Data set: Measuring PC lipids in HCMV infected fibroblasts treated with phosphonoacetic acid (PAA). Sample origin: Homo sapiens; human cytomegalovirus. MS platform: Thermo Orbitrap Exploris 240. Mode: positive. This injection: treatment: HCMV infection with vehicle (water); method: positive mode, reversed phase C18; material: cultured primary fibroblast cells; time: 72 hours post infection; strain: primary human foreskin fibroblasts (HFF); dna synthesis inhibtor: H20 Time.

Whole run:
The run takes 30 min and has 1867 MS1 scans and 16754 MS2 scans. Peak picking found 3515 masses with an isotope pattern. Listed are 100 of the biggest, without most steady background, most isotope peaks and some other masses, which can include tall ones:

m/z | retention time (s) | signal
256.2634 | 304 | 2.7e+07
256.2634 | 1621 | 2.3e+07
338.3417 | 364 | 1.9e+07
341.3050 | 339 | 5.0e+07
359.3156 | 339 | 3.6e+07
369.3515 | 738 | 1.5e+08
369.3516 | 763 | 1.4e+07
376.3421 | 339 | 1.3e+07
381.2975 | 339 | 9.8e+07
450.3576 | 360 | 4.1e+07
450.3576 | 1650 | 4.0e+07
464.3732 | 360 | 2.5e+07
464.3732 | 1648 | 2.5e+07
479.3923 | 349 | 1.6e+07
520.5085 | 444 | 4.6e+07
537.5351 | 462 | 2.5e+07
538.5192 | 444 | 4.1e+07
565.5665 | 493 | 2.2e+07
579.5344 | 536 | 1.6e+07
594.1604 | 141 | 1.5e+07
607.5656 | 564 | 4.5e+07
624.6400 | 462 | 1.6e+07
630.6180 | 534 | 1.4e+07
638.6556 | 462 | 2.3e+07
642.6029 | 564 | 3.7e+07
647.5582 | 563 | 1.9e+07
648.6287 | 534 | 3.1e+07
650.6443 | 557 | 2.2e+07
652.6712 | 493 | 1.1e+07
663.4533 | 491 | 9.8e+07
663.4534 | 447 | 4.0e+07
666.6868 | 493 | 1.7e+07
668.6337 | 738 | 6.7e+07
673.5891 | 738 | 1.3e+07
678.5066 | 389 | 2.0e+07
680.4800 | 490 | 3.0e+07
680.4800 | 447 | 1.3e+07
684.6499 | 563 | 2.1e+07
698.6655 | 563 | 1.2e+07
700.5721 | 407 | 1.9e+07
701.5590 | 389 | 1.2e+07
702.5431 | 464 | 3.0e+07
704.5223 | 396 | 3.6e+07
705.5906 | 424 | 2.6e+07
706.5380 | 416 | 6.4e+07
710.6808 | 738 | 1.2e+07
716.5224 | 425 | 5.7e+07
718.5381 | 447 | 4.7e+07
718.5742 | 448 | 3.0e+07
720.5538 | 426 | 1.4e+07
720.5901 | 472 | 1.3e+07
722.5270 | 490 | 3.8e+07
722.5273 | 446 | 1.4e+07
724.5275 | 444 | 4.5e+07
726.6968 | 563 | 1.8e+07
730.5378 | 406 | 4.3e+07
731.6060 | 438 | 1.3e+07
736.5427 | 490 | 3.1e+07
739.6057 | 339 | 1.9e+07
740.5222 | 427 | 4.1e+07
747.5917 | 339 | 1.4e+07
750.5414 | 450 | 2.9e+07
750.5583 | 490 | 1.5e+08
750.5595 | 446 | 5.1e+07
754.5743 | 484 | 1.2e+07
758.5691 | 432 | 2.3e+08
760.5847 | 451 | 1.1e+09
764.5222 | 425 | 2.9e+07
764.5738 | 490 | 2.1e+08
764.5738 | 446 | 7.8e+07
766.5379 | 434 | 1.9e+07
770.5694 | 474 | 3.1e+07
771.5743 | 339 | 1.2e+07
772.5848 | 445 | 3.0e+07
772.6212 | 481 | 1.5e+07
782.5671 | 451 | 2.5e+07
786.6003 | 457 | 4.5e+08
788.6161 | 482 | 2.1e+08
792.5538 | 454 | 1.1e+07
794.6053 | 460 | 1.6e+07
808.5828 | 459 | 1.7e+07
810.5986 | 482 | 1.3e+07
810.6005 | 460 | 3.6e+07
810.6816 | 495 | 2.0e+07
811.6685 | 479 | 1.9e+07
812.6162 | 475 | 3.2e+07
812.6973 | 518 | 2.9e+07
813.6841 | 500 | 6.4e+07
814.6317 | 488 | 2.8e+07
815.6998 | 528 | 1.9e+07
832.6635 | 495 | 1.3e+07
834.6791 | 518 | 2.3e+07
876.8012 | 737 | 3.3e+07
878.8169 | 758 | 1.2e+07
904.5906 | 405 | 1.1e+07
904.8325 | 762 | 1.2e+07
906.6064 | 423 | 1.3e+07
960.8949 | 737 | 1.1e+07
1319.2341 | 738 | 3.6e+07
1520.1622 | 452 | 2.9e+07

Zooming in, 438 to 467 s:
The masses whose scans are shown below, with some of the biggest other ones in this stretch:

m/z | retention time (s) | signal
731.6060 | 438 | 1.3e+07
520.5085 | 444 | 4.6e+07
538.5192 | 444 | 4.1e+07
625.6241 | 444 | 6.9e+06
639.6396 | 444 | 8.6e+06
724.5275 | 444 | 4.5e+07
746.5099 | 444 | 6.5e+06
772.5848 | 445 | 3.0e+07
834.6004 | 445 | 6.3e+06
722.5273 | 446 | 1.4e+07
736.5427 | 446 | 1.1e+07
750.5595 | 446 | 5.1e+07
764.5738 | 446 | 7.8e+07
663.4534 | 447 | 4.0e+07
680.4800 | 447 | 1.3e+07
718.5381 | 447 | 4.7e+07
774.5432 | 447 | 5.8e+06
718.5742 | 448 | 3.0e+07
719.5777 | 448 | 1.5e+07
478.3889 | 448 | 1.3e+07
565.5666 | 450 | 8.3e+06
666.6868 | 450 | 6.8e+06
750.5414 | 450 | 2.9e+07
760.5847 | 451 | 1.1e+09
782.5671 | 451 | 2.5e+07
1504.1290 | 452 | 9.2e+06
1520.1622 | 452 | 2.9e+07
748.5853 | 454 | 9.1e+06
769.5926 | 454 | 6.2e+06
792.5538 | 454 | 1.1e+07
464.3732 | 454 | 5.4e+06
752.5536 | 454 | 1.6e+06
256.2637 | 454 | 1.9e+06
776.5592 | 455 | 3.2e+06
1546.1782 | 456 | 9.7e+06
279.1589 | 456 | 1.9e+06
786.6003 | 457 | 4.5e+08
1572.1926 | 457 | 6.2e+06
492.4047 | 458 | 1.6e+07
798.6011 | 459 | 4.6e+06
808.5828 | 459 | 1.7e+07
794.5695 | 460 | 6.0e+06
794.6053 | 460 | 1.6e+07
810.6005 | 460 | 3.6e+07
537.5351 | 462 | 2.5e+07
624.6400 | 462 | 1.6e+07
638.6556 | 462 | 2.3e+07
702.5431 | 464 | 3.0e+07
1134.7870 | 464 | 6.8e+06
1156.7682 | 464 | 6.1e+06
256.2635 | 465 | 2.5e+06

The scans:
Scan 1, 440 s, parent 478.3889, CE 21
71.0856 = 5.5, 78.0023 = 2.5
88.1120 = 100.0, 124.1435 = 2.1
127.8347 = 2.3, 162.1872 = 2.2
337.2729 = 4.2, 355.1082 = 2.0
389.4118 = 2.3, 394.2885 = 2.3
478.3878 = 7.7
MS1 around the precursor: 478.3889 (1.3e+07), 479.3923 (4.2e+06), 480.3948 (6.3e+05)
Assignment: Ion formula probably C29H52NO4+. (p = 0.89). Likely class: Steroids and steroid derivatives.
Assigned peaks: 478.3878 C29H52NO4+ precursor; 337.2729 C21H37O3+; 88.1120 C5H14N+; 71.0856 C5H11+

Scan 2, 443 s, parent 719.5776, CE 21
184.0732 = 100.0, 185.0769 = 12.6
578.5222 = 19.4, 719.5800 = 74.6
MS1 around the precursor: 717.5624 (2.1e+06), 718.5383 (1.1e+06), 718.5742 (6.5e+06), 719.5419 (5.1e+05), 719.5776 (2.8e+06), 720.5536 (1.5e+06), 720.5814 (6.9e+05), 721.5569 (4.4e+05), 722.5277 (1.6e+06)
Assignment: Lipid PC O-32:1 (C40H80NO7P, [M+H]+); chains and positions are not fixed. What was isolated is the M+1 isotope of that ion. (p = 0.91)

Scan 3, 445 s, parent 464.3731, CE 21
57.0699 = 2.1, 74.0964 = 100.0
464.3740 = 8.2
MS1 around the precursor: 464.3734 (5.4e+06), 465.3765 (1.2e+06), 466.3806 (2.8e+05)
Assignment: Ion formula probably C28H50NO4+. (p = 0.78).
Assigned peaks: 464.3740 C28H50NO4+ precursor; 74.0964 C4H12N+

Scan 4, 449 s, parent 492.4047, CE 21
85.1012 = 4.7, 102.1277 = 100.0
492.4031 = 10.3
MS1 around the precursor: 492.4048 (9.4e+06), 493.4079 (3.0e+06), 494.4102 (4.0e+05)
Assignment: Ion formula probably C30H54NO4+. (p = 0.81).
Assigned peaks: 492.4031 C30H54NO4+ precursor; 85.1012 C6H13+

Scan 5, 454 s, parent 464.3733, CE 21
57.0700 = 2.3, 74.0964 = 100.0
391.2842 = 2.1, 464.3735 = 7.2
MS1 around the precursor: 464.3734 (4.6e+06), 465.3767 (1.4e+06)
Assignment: Ion formula probably C28H50NO4+. (p = 0.78).
Assigned peaks: 464.3735 C28H50NO4+ precursor; 74.0964 C4H12N+

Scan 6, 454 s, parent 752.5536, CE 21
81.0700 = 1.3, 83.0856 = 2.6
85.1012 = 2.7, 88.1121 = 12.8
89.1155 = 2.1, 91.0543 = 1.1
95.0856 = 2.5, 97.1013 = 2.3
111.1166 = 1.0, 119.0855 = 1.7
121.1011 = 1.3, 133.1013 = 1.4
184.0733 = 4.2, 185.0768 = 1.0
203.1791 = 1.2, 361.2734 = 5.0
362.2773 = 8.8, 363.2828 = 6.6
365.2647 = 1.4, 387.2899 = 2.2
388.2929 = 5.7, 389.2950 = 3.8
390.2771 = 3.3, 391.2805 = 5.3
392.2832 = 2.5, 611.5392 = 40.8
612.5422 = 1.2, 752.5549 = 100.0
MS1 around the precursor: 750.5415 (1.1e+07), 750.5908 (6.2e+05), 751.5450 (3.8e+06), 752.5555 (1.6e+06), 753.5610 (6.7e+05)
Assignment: No formula scored well. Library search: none.

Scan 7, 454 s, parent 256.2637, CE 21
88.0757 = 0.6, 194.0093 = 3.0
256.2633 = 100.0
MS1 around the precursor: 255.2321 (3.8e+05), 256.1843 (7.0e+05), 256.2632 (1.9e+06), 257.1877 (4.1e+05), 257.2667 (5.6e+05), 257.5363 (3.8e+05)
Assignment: Ion formula probably C16H34NO+. This scan alone may not settle the call.

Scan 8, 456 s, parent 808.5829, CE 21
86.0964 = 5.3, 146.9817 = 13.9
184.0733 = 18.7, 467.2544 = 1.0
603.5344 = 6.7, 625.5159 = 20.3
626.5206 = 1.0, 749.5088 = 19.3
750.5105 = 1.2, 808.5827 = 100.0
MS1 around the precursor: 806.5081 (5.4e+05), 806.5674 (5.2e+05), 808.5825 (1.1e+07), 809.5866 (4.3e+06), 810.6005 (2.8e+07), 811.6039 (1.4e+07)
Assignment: Ion formula probably C44H84NNaO8P+. (p = 0.77). Likely class: Glycerophospholipids.
Assigned peaks: 808.5827 C44H84NNaO8P+ precursor; 749.5088 C41H75NaO8P+; 603.5344 C39H71O4+; 467.2544 C23H41NaO6P+; 146.9817 C2H5NaO4P+; 86.0964 C5H12N+

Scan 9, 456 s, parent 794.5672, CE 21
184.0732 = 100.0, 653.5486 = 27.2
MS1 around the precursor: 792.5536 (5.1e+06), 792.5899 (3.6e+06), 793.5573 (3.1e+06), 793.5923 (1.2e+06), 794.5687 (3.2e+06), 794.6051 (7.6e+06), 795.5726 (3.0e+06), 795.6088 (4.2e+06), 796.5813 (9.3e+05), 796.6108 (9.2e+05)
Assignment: Ion formula probably C43H82NNaO8P+. (p = 0.88) Likely class: Glycerophospholipids. Another ion of the same compound would help confirm this. The spectrum may be mixed.

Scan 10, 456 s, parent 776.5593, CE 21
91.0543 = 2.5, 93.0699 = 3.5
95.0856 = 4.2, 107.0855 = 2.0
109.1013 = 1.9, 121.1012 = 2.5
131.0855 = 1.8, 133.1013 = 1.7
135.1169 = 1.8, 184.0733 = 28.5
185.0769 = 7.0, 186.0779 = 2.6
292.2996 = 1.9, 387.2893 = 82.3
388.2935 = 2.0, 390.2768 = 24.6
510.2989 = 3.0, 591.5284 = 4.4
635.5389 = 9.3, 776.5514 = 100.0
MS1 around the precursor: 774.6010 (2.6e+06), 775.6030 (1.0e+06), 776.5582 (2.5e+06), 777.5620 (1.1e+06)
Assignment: Precursor loses C2H8NO4P to 635.5389. No formula scored well. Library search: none.

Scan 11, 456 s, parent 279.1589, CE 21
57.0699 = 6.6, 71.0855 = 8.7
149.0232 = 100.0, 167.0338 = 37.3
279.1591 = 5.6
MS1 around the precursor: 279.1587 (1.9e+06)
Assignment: [M+H]+ of C16H22O4; best candidate, uncertain: MEHP, CCCCC(CC)COC(=O)c1ccccc1C(=O)O. (p = 0.67). Likely class: Benzene and substituted derivatives.
Chance of each structure for C16H22O4 [M+H]+: MEHP, CCCCC(CC)COC(=O)c1ccccc1C(=O)O: 0.67; Octyl hydrogen phthalate, CCCCCCCCOC(=O)c1ccccc1C(=O)O: 0.04; not listed: 0.29
Assigned peaks: 279.1591 C16H23O4+ precursor; 167.0338 C8H7O4+; 149.0232 C8H5O3+; 71.0855 C5H11+; 57.0699 C4H9+

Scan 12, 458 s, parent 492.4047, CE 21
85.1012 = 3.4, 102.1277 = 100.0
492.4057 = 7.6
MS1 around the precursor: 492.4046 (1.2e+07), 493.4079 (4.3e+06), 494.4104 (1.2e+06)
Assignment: Ion formula probably C30H54NO4+. This scan alone may not settle the call. (p = 0.80)

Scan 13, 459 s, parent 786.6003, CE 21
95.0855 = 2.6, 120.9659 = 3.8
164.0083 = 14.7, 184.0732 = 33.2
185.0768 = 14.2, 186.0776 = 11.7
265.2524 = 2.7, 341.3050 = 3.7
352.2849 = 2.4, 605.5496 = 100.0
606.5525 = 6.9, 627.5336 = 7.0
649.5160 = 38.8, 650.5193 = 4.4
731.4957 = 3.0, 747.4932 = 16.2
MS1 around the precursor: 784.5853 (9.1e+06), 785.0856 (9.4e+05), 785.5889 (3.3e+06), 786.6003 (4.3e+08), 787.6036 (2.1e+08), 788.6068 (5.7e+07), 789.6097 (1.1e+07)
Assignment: Appears at about the same time as scan 8, and together they fit one molecule, C44H84NO8P, as [M+Na]+ there and [M+H]+ here. That would make the ion C44H85NO8P+.
Assigned peaks: 649.5160 C36H74O7P+; 627.5336 C41H71O4+; 605.5496 C39H73O4+; 184.0732 C5H15NO4P+

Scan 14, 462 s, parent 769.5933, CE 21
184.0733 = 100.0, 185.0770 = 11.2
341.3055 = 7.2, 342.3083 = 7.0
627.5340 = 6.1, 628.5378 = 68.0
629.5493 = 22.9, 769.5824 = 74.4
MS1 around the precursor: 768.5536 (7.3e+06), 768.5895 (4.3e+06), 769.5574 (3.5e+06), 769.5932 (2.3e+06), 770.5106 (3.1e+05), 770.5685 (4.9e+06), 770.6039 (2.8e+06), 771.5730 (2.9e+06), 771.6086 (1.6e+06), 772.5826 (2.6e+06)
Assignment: Likely the lipid PC O-36:4 (C44H82NO7P, [M+H]+). What was isolated is the M+1 isotope of that ion. (p = 0.79) The spectrum may be mixed.

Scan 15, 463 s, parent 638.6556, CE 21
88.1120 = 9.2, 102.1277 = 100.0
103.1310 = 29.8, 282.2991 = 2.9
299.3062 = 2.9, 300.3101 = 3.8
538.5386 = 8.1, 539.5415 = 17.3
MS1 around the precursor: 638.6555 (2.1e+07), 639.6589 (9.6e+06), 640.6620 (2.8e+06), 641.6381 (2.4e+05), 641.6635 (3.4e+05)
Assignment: Ranked ion formulas (unconfirmed): C40H84N3O2+ 0.28. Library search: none.

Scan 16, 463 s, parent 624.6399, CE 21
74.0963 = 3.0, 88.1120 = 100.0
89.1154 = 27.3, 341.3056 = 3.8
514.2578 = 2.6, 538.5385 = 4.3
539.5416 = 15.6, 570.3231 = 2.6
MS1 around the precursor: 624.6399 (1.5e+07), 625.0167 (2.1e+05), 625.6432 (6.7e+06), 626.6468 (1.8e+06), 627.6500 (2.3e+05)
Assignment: Ranked ion formulas (unconfirmed): C39H82N3O2+ 0.12. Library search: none.

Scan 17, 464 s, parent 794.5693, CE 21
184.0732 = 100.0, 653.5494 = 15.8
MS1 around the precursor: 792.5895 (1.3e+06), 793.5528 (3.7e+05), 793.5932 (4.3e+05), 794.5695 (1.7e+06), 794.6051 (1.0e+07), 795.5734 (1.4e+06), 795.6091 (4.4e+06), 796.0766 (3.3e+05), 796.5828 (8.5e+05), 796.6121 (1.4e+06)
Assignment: Ion formula probably C43H82NNaO8P+. Another ion of the same compound would help confirm this. (p = 0.84) The spectrum may be mixed.

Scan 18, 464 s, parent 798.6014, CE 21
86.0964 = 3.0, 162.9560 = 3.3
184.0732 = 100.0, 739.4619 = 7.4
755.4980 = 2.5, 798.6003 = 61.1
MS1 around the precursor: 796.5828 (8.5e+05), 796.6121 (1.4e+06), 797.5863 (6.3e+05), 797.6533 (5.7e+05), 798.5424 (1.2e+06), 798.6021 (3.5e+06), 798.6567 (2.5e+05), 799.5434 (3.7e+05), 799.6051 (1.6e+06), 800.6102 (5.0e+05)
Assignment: Ion formula probably C45H85NO8P+. (p = 0.89). Likely class: Glycerophospholipids.
Assigned peaks: 798.6003 C45H85NO8P+ precursor; 184.0732 C5H15NO4P+

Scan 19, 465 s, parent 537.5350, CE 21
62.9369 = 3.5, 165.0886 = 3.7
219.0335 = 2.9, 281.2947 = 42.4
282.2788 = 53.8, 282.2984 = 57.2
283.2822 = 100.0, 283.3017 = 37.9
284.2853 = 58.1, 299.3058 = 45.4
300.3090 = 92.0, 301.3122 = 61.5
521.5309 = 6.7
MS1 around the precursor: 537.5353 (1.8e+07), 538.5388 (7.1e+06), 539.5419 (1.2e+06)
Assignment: Ion formula probably C34H69N2O2+. Some main peaks are unassigned, so the spectrum may be mixed.

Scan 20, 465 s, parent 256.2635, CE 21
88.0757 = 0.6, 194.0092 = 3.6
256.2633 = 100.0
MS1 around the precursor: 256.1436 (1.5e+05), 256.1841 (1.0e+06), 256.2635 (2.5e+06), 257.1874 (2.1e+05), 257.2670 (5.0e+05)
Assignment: Ion formula probably C16H34NO+. This scan alone may not settle the call.

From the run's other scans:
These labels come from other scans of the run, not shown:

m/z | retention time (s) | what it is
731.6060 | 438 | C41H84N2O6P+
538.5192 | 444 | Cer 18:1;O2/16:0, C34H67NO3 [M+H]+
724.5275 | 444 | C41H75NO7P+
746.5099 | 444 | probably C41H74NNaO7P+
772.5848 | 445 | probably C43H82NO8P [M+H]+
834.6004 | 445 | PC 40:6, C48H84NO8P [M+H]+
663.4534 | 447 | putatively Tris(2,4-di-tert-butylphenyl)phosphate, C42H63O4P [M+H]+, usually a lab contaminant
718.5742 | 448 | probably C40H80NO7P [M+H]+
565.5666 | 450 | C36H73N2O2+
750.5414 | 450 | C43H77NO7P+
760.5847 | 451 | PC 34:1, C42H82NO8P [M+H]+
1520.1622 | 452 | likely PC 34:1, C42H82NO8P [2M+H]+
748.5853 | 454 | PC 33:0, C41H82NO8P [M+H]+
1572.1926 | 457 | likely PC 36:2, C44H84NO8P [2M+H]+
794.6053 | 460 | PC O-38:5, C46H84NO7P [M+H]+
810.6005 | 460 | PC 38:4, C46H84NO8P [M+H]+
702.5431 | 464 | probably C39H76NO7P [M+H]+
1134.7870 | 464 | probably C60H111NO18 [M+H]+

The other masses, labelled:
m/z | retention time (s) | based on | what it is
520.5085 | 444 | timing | probably [M+H-H2O]+ of the molecule that gives 538.5192 (Cer 18:1;O2/16:0)
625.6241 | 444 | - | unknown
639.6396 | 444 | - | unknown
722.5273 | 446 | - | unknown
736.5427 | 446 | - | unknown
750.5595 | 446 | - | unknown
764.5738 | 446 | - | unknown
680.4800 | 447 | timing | probably [M+NH4]+ of the molecule that gives 663.4534 (putatively Tris(2,4-di-tert-butylphenyl)phosphate), usually a lab contaminant
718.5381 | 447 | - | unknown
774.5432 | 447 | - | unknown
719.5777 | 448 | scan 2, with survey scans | probably an isotope peak of 718.5742
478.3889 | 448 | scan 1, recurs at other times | tentatively C29H52NO4+ (perhaps background, or a peak's tail)
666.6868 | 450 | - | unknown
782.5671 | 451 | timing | probably [M+Na]+ of the molecule that gives 760.5847 (PC 34:1)
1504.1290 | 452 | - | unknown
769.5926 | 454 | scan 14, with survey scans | probably an isotope peak of 768.5891
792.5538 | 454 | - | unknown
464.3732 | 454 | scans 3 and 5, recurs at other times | tentatively C28H50NO4+ (perhaps background, or a peak's tail)
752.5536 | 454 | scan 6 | unknown
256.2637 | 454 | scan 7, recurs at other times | tentatively C16H34NO+ (perhaps background, or a peak's tail)
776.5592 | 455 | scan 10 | unknown
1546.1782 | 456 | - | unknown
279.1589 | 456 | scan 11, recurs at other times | tentatively MEHP, C16H22O4 [M+H]+, usually a lab contaminant (perhaps background, or a peak's tail)
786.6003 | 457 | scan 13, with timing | probably [M+H]+ of the molecule that gives 1572.1926 (likely PC 36:2)
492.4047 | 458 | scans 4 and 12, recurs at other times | tentatively C30H54NO4+ (perhaps background, or a peak's tail)
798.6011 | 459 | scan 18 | tentatively C45H85NO8P+
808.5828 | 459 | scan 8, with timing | probably [M+Na]+ of the molecule that gives 1572.1926 (likely PC 36:2)
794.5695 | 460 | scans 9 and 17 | tentatively C43H82NNaO8P+ (the spectrum may be mixed)
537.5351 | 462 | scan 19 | tentatively C34H69N2O2+ (the spectrum may be mixed)
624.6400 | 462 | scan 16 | unknown
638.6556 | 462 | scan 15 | unknown
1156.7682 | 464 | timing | probably [M+Na]+ of the molecule that gives 1134.7870 (C60H111NO18)
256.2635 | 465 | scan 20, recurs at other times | tentatively C16H34NO+ (perhaps background, or a peak's tail)

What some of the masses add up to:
- At 444 s, 2 masses probably come from one molecule, Cer 18:1;O2/16:0 (C34H67NO3): 538.5192 [M+H]+ and 520.5085 [M+H-H2O]+.
- At 447 s, 2 masses probably come from one molecule, putatively Tris(2,4-di-tert-butylphenyl)phosphate (C42H63O4P), usually a lab contaminant: 663.4534 [M+H]+ and 680.4800 [M+NH4]+.
- At 451 s, 2 masses probably come from one molecule, PC 34:1 (C42H82NO8P): 760.5847 [M+H]+ and 782.5671 [M+Na]+.
- At 457 s, 3 masses probably come from one molecule, likely PC 36:2 (C44H84NO8P): 1572.1926 [2M+H]+, 786.6003 [M+H]+ and 808.5828 [M+Na]+.
- At 464 s, 2 masses probably come from one molecule, C60H111NO18: 1134.7870 [M+H]+ and 1156.7682 [M+Na]+.